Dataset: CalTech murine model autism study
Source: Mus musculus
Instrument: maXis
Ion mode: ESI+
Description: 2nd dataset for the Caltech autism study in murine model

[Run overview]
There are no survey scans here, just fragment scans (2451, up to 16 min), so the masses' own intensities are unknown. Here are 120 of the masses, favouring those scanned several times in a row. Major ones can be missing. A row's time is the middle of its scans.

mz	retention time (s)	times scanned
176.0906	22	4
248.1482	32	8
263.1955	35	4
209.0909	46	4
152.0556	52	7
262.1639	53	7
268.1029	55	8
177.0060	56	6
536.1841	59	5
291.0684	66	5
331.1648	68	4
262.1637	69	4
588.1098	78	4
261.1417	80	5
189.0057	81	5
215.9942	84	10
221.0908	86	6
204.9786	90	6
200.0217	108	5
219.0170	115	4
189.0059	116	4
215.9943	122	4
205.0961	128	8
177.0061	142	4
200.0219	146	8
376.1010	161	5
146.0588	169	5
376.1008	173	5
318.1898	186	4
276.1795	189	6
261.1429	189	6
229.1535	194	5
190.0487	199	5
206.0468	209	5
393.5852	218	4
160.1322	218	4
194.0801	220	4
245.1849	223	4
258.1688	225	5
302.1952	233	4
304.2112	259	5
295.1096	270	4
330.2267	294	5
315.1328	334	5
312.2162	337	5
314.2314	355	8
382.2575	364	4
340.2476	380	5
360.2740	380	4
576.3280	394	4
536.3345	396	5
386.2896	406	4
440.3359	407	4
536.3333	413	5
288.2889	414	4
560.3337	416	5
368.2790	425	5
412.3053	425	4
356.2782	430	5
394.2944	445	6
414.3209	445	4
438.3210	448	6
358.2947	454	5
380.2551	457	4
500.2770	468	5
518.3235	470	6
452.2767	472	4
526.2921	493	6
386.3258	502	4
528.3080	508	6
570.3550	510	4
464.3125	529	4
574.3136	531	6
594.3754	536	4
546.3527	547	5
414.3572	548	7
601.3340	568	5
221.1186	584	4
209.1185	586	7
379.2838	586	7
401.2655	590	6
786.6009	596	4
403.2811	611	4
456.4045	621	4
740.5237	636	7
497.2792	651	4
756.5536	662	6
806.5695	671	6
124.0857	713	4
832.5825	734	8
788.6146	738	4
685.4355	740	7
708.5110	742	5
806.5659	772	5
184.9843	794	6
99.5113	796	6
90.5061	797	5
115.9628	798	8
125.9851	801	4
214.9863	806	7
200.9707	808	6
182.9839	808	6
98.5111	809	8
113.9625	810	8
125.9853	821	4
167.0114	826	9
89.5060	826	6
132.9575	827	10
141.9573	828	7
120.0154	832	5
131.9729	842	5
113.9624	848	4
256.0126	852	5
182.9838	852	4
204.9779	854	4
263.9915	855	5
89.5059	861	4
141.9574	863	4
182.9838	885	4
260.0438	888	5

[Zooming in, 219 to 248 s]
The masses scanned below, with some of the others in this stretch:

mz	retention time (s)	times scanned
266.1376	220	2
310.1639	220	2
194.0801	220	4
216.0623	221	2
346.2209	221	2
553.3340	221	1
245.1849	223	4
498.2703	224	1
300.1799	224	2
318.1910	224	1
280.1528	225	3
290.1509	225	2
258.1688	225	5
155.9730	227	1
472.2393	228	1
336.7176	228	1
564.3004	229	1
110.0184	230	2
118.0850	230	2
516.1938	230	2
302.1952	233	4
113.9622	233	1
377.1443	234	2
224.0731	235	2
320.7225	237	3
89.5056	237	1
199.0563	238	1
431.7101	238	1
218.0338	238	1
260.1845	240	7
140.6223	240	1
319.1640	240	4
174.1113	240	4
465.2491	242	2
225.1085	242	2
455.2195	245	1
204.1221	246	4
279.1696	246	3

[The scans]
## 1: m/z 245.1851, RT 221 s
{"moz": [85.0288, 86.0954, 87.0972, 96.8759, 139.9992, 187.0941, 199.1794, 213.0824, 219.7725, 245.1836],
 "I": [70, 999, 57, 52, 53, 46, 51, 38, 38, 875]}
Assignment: Ion C12H25N2O3+, likely [M+H]+ of C12H24N2O3; structure open. Confidence 0.84. Class: Carboxylic acids and derivatives. This scan alone may not settle the call.
Possible structures for C12H24N2O3 [M+H]+ (probability):
Leucylleucine, CC(C)CC(N)C(=O)NC(CC(C)C)C(=O)O, p=0.23
H-Leu-Ile-OH, CCC(C)C(NC(=O)C(N)CC(C)C)C(=O)O, p=0.09
H-Ile-Leu-OH, CCC(C)C(N)C(=O)NC(CC(C)C)C(=O)O, p=0.05
Isoleucylisoleucine, CCC(C)C(N)C(=O)NC(C(=O)O)C(C)CC, p=0.04
none of these, p=0.59
Peaks:
85.0288 = C4H5O2+
86.0954 = C5H12N+
199.1794 = C11H23N2O+ loss of CH2O2
245.1836 = C12H25N2O3+ precursor

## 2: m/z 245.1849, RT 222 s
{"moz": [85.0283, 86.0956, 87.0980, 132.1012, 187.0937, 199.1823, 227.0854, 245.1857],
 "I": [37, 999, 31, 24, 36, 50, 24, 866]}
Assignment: Ion C12H25N2O3+, likely [M+H]+ of C12H24N2O3; structure open. This scan alone may not settle the call. Confidence 0.84.
Possible structures for C12H24N2O3 [M+H]+ (probability):
Leucylleucine, CC(C)CC(N)C(=O)NC(CC(C)C)C(=O)O, p=0.23
H-Leu-Ile-OH, CCC(C)C(NC(=O)C(N)CC(C)C)C(=O)O, p=0.09
H-Ile-Leu-OH, CCC(C)C(N)C(=O)NC(CC(C)C)C(=O)O, p=0.05
Isoleucylisoleucine, CCC(C)C(N)C(=O)NC(C(=O)O)C(C)CC, p=0.04
none of these, p=0.59
Peaks:
86.0956 = C5H12N+
245.1857 = C12H25N2O3+ precursor

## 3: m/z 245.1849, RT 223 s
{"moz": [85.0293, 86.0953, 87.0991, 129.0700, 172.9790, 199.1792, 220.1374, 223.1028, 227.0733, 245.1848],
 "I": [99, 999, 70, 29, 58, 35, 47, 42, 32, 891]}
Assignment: Ion C12H25N2O3+, likely [M+H]+ of C12H24N2O3; structure open. This scan alone may not settle the call. Confidence 0.84.
Possible structures for C12H24N2O3 [M+H]+ (probability):
Leucylleucine, CC(C)CC(N)C(=O)NC(CC(C)C)C(=O)O, p=0.07
H-Leu-Ile-OH, CCC(C)C(NC(=O)C(N)CC(C)C)C(=O)O, p=0.05
none of these, p=0.88
Peaks:
85.0293 = C4H5O2+
86.0953 = C5H12N+
245.1848 = C12H25N2O3+ precursor

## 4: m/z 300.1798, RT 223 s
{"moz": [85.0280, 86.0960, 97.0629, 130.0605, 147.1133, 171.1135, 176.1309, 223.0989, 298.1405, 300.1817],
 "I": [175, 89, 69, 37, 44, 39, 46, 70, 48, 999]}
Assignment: Fragments with one fitting formula: 86.0960 C5H12N+, 85.0280 C4H5O2+. Commonly read as 86.0960 (leucine or isoleucine immonium), though other structures fit.

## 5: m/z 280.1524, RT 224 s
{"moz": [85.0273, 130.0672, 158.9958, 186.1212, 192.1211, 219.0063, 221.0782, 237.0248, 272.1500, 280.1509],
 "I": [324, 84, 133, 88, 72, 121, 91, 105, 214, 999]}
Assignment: The ion is C15H22NO4+. This scan alone may not settle the call.

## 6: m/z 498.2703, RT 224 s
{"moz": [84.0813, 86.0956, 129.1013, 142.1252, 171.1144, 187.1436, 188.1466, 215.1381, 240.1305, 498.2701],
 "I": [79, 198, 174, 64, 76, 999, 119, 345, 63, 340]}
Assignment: Fragments with one fitting formula: 86.0956 C5H12N+, 84.0813 C5H10N+. Commonly read as 86.0956 (leucine or isoleucine immonium), though other structures fit.

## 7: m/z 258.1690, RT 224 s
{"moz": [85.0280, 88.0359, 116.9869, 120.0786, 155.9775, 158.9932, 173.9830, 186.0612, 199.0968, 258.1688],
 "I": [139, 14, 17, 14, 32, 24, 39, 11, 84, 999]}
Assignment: The ion is C13H24NO4+. This scan alone may not settle the call. Confidence 0.94.
Peaks:
85.0280 = C4H5O2+
120.0786 = C8H10N+
199.0968 = C10H15O4+ loss of C3H9N
258.1688 = C13H24NO4+ precursor

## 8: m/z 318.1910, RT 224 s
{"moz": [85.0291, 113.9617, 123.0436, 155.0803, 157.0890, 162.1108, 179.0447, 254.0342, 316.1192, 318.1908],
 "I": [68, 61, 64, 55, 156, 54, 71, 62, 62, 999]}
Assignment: Ion formula probably C15H28NO6+. This scan alone may not settle the call.

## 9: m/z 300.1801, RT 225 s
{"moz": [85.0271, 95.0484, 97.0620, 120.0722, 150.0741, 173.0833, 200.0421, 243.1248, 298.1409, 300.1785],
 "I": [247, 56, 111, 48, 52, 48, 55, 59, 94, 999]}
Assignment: Ion formula probably C15H26NO5+.

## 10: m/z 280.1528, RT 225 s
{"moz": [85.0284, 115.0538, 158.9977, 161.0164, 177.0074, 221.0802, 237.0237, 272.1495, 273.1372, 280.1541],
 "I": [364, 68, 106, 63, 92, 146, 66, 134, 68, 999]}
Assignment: The ion is C15H22NO4+. This scan alone may not settle the call.

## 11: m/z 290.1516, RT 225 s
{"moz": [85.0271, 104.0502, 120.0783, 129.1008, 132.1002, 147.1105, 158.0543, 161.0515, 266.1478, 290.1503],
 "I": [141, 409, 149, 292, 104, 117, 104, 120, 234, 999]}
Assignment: Fragments with one fitting formula: 147.1105 C6H15N2O2+.

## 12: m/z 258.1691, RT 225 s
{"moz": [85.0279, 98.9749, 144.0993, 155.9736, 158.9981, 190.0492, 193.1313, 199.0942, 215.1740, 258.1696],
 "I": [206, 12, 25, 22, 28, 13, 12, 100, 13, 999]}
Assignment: Lipid: CAR 6:1 (C13H23NO4, [M+H]+). The chain is known only by its carbons and double bonds.
Peaks:
85.0279 = C4H5O2+
199.0942 = C10H15O4+ loss of C3H9N
258.1696 = C13H24NO4+ precursor

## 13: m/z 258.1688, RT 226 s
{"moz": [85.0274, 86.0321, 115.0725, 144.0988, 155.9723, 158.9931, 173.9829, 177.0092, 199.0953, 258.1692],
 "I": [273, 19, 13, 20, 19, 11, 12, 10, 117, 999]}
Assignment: The ion is C13H24NO4+. This scan alone may not settle the call. Confidence 0.94.
Peaks:
85.0274 = C4H5O2+
199.0953 = C10H15O4+ loss of C3H9N
258.1692 = C13H24NO4+ precursor

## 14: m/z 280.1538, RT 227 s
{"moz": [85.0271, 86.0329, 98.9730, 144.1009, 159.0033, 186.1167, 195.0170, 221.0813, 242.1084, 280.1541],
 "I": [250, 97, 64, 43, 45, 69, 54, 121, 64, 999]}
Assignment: Appears at about the same time as scan 12, and together they fit one molecule, C13H23NO4, as [M+H]+ there and [M+Na]+ here. Without that clue: Precursor loses C3H9N to 221.0813.

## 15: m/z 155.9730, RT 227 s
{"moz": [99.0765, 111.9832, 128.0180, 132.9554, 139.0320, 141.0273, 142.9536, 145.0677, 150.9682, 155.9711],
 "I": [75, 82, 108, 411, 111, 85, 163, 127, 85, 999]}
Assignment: Likely inorganic or metal-containing ion. This scan alone may not settle the call. Confidence 0.76.

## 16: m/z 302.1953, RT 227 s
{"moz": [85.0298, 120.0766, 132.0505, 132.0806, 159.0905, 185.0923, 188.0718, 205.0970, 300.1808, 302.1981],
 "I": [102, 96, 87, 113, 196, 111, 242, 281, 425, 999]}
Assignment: Fragments with one fitting formula: 132.0806 C9H10N+.

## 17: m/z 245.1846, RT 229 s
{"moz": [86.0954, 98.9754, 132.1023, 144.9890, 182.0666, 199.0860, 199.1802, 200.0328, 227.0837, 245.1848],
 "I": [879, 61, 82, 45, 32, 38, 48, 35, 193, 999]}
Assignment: Ion C12H25N2O3+, likely [M+H]+ of C12H24N2O3; structure open. Confidence 0.89. Class: Carboxylic acids and derivatives. This scan alone may not settle the call.
Peaks:
86.0954 = C5H12N+
132.1023 = C6H14NO2+
199.1802 = C11H23N2O+ loss of CH2O2
245.1848 = C12H25N2O3+ precursor

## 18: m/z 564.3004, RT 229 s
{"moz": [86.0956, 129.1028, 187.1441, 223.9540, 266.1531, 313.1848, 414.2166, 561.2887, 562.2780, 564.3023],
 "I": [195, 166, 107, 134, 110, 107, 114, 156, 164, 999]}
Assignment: Ion formula probably C28H48NNaO7P+. This scan alone may not settle the call.

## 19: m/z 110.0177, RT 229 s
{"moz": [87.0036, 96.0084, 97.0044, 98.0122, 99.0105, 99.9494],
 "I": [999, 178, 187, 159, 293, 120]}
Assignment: Likely magnesium adduct ion: MgC2H7O2Na+. Confidence 0.81.

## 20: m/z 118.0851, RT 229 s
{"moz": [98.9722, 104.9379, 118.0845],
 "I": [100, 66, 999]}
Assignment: The ion is C5H12NO2+. This scan alone may not settle the call.

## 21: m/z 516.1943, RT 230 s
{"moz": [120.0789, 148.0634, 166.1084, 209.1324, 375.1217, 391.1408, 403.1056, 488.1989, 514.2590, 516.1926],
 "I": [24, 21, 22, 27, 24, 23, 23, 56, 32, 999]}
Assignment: Precursor loses CO to 488.1989.

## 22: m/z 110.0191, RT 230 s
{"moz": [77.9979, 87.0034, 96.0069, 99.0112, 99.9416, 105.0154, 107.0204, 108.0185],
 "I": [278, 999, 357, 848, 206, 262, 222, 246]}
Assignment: Likely inorganic or metal-containing ion. Confidence 0.81.

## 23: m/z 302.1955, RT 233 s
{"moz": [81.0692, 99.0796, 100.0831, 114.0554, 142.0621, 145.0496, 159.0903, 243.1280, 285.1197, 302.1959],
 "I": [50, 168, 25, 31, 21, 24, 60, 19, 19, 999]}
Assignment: Ion formula probably C15H28NO5+. Confidence 0.59.
Peaks:
81.0692 = C6H9+
99.0796 = C6H11O+
114.0554 = C5H8NO2+
145.0496 = C6H9O4+
302.1959 = C15H28NO5+ precursor

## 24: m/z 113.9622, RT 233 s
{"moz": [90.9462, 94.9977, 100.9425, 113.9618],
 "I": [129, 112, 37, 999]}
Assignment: Likely inorganic or metal-containing ion. This scan alone may not settle the call. Confidence 0.56.

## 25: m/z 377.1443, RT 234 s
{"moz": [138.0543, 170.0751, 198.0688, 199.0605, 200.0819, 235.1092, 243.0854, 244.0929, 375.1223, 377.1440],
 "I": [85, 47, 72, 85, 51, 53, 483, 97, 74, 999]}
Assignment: Tentatively Riboflavin, Cc1cc2nc3c(=O)[nH]c(=O)nc-3n(CC(O)C(O)C(O)CO)c2cc1C (C17H20N4O6, [M+H]+). Confidence 0.58. Class: Pteridines and derivatives.
Possible structures for C17H20N4O6 [M+H]+ (probability):
Riboflavin, Cc1cc2nc3c(=O)[nH]c(=O)nc-3n(CC(O)C(O)C(O)CO)c2cc1C, p=0.58
Cc1ccc2c(nc3c(=O)[nH]c(=O)nc-3n2CC(O)C(O)C(O)CO)c1C, p=0.09
none of these, p=0.33
Peaks:
138.0543 = C7H8NO2+
170.0751 = C3H12N3O5+
198.0688 = C4H12N3O6+
377.1440 = C17H21N4O6+ precursor

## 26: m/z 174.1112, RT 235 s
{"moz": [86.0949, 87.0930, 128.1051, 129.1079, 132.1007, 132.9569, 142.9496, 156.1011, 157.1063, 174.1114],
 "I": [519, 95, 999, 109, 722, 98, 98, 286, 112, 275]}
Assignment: Ion C8H16NO3+, likely [M+H]+ of C8H15NO3; structure open. Confidence 0.84. Class: Carboxylic acids and derivatives. This scan alone may not settle the call.
Possible structures for C8H15NO3 [M+H]+ (probability):
N-acetyl-l-leucine, CC(=O)NC(CC(C)C)C(=O)O, p=0.23
N-Acetyl-allo-isoleucine, CCC(C)C(NC(C)=O)C(=O)O, p=0.10
N-acetyl-d-norleucine, CCCCC(NC(C)=O)C(=O)O, p=0.03
none of these, p=0.64
Peaks:
86.0949 = C5H12N+ loss of C3H4O3
128.1051 = C7H14NO+ loss of CH2O2
132.1007 = C6H14NO2+ loss of C2H2O
156.1011 = C8H14NO2+ loss of H2O
174.1114 = C8H16NO3+ precursor

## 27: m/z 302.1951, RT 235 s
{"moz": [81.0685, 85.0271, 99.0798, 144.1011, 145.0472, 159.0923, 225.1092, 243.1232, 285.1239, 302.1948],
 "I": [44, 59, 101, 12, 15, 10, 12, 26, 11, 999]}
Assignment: CAR 8:1;O, C15H27NO5, [M+H]+; acylcarnitine by its class-specific fragments. The places of the oxygens and of any double bond are not determined.
Peaks:
81.0685 = C6H9+
85.0271 = C4H5O2+
99.0798 = C6H11O+
144.1011 = C7H14NO2+
145.0472 = C6H9O4+
225.1092 = C12H17O4+
243.1232 = C12H19O5+ loss of C3H9N
302.1948 = C15H28NO5+ precursor

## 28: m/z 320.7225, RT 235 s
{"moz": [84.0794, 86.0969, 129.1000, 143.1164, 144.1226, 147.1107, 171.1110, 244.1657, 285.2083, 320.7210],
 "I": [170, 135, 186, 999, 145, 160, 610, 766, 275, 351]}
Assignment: Fragments with one fitting formula: 86.0969 C5H12N+, 84.0794 C5H10N+. Commonly read as 84.0794 (lysine or pipecolate immonium), though other structures fit.

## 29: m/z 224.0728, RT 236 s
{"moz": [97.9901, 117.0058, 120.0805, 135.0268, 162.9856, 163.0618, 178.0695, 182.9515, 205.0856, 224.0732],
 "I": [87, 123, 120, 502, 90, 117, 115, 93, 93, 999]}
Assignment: Ion formula probably C11H14NO2S+. This scan alone may not settle the call.

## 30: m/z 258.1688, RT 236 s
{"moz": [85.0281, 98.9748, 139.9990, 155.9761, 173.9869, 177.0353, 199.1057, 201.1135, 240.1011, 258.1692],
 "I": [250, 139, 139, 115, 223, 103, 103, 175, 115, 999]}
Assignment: The ion is C13H24NO4+. This scan alone may not settle the call.

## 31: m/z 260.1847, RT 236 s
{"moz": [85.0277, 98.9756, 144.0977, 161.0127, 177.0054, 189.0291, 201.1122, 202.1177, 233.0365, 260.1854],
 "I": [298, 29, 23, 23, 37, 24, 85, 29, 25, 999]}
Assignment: Ion formula probably C13H26NO4+. Confidence 0.88.
Peaks:
85.0277 = C4H5O2+
201.1122 = C10H17O4+ loss of C3H9N
260.1854 = C13H26NO4+ precursor

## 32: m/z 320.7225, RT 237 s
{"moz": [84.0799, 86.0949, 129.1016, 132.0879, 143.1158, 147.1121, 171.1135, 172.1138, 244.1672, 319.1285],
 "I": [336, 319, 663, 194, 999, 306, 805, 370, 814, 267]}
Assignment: Fragments with one fitting formula: 86.0949 C5H12N+, 84.0799 C5H10N+. Commonly read as 86.0949 (leucine or isoleucine immonium), 84.0799 (lysine or pipecolate immonium), though other structures fit.

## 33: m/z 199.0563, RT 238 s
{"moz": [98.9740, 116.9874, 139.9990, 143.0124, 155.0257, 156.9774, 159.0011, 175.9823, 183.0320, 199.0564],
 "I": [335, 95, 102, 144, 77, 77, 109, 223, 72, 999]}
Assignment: Ion formula probably C7H12NaO5+. This ion alone may not settle the call.

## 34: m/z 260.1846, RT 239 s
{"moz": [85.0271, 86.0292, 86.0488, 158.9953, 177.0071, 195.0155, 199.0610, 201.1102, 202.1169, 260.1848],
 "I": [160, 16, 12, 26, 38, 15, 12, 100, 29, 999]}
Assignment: The ion is C13H26NO4+. Confidence 0.92. Class: Fatty Acyls.
Peaks:
85.0271 = C4H5O2+
201.1102 = C10H17O4+ loss of C3H9N
260.1848 = C13H26NO4+ precursor

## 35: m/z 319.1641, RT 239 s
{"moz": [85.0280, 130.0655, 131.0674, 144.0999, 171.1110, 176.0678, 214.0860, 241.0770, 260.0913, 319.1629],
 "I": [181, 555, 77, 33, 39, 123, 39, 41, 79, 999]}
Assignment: Tentatively C[N+](C)(C)CC(CC(=O)[O-])OC(=O)Cc1c[nH]c2ccccc12 (C17H22N2O4, [M+H]+). Confidence 0.58.
Possible structures for C17H22N2O4 [M+H]+ (probability):
C[N+](C)(C)CC(CC(=O)[O-])OC(=O)Cc1c[nH]c2ccccc12, p=0.58
none of these, p=0.42
Peaks:
85.0280 = C4H5O2+
130.0655 = C9H8N+
144.0999 = C7H14NO2+
171.1110 = C8H15N2O2+
176.0678 = C10H10NO2+
214.0860 = C13H12NO2+
260.0913 = C14H14NO4+ loss of C3H9N
319.1629 = C17H23N2O4+ precursor

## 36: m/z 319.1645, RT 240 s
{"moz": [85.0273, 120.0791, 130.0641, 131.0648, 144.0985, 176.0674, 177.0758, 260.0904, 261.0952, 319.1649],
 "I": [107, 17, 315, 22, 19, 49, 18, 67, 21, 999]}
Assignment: Tentatively C[N+](C)(C)CC(CC(=O)[O-])OC(=O)Cc1c[nH]c2ccccc12 (C17H22N2O4, [M+H]+). Confidence 0.60.
Possible structures for C17H22N2O4 [M+H]+ (probability):
C[N+](C)(C)CC(CC(=O)[O-])OC(=O)Cc1c[nH]c2ccccc12, p=0.60
none of these, p=0.40
Peaks:
85.0273 = C4H5O2+
120.0791 = C8H10N+
130.0641 = C9H8N+
260.0904 = C14H14NO4+ loss of C3H9N
319.1649 = C17H23N2O4+ precursor

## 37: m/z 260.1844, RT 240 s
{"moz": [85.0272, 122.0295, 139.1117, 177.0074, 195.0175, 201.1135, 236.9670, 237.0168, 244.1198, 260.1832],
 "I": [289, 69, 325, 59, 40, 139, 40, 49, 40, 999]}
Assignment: Ion formula probably C13H26NO4+.

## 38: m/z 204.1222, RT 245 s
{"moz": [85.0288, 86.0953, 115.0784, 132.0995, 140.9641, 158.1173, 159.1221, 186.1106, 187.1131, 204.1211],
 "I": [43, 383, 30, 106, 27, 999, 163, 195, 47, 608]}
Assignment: The ion is C9H18NO4+. Confidence 0.92.
Peaks:
85.0288 = C4H5O2+
86.0953 = C5H12N+
132.0995 = C6H14NO2+ loss of C3H4O2
158.1173 = C8H16NO2+ loss of CH2O2
186.1106 = C9H16NO3+ loss of H2O
204.1211 = C9H18NO4+ precursor

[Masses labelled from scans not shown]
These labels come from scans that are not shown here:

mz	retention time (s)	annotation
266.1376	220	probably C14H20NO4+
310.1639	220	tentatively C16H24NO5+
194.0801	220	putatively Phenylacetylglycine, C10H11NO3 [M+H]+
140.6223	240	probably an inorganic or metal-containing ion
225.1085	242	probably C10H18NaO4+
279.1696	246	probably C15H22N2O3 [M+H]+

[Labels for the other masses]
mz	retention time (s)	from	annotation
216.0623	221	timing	probably [M+Na]+ of the molecule that gives 194.0801 (putatively Phenylacetylglycine)
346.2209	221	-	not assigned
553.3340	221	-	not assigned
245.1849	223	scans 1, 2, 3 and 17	probably C12H24N2O3 [M+H]+
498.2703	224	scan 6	not assigned
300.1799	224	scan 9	tentatively C15H26NO5+
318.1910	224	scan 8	tentatively C15H28NO6+
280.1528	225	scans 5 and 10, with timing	probably C15H22NO4+, though it may just be [M+Na]+ of the molecule that gives 258.1688 (CAR 6:1)
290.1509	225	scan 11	not assigned
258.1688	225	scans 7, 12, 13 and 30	CAR 6:1, C13H23NO4 [M+H]+
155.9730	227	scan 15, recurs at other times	probably an inorganic or metal-containing ion (perhaps background, or a peak's tail)
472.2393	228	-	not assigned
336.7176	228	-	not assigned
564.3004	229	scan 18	tentatively C28H48NNaO7P+
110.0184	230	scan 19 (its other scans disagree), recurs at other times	probably a magnesium adduct ion (perhaps background, or a peak's tail)
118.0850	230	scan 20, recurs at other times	probably C5H12NO2+ (perhaps background, or a peak's tail)
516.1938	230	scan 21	not assigned
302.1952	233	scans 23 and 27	CAR 8:1;O, C15H27NO5 [M+H]+
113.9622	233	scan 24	probably an inorganic or metal-containing ion
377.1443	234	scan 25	tentatively Riboflavin, C17H20N4O6 [M+H]+
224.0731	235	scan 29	tentatively C11H14NO2S+
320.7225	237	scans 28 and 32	not assigned
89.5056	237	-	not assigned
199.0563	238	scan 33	tentatively C7H12NaO5+
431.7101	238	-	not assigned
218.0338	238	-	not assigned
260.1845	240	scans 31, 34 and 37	tentatively C13H26NO4+
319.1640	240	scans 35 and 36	tentatively C[N+](C)(C)CC(CC(=O)[O-])OC(=O)Cc1c[nH]c2ccccc12, C17H22N2O4 [M+H]+
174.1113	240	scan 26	probably C8H15NO3 [M+H]+
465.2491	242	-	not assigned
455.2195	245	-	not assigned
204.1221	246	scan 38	C9H18NO4+

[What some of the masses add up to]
- At 220 s, 2 masses probably come from one molecule, putatively Phenylacetylglycine (C10H11NO3): 194.0801 [M+H]+ and 216.0623 [M+Na]+.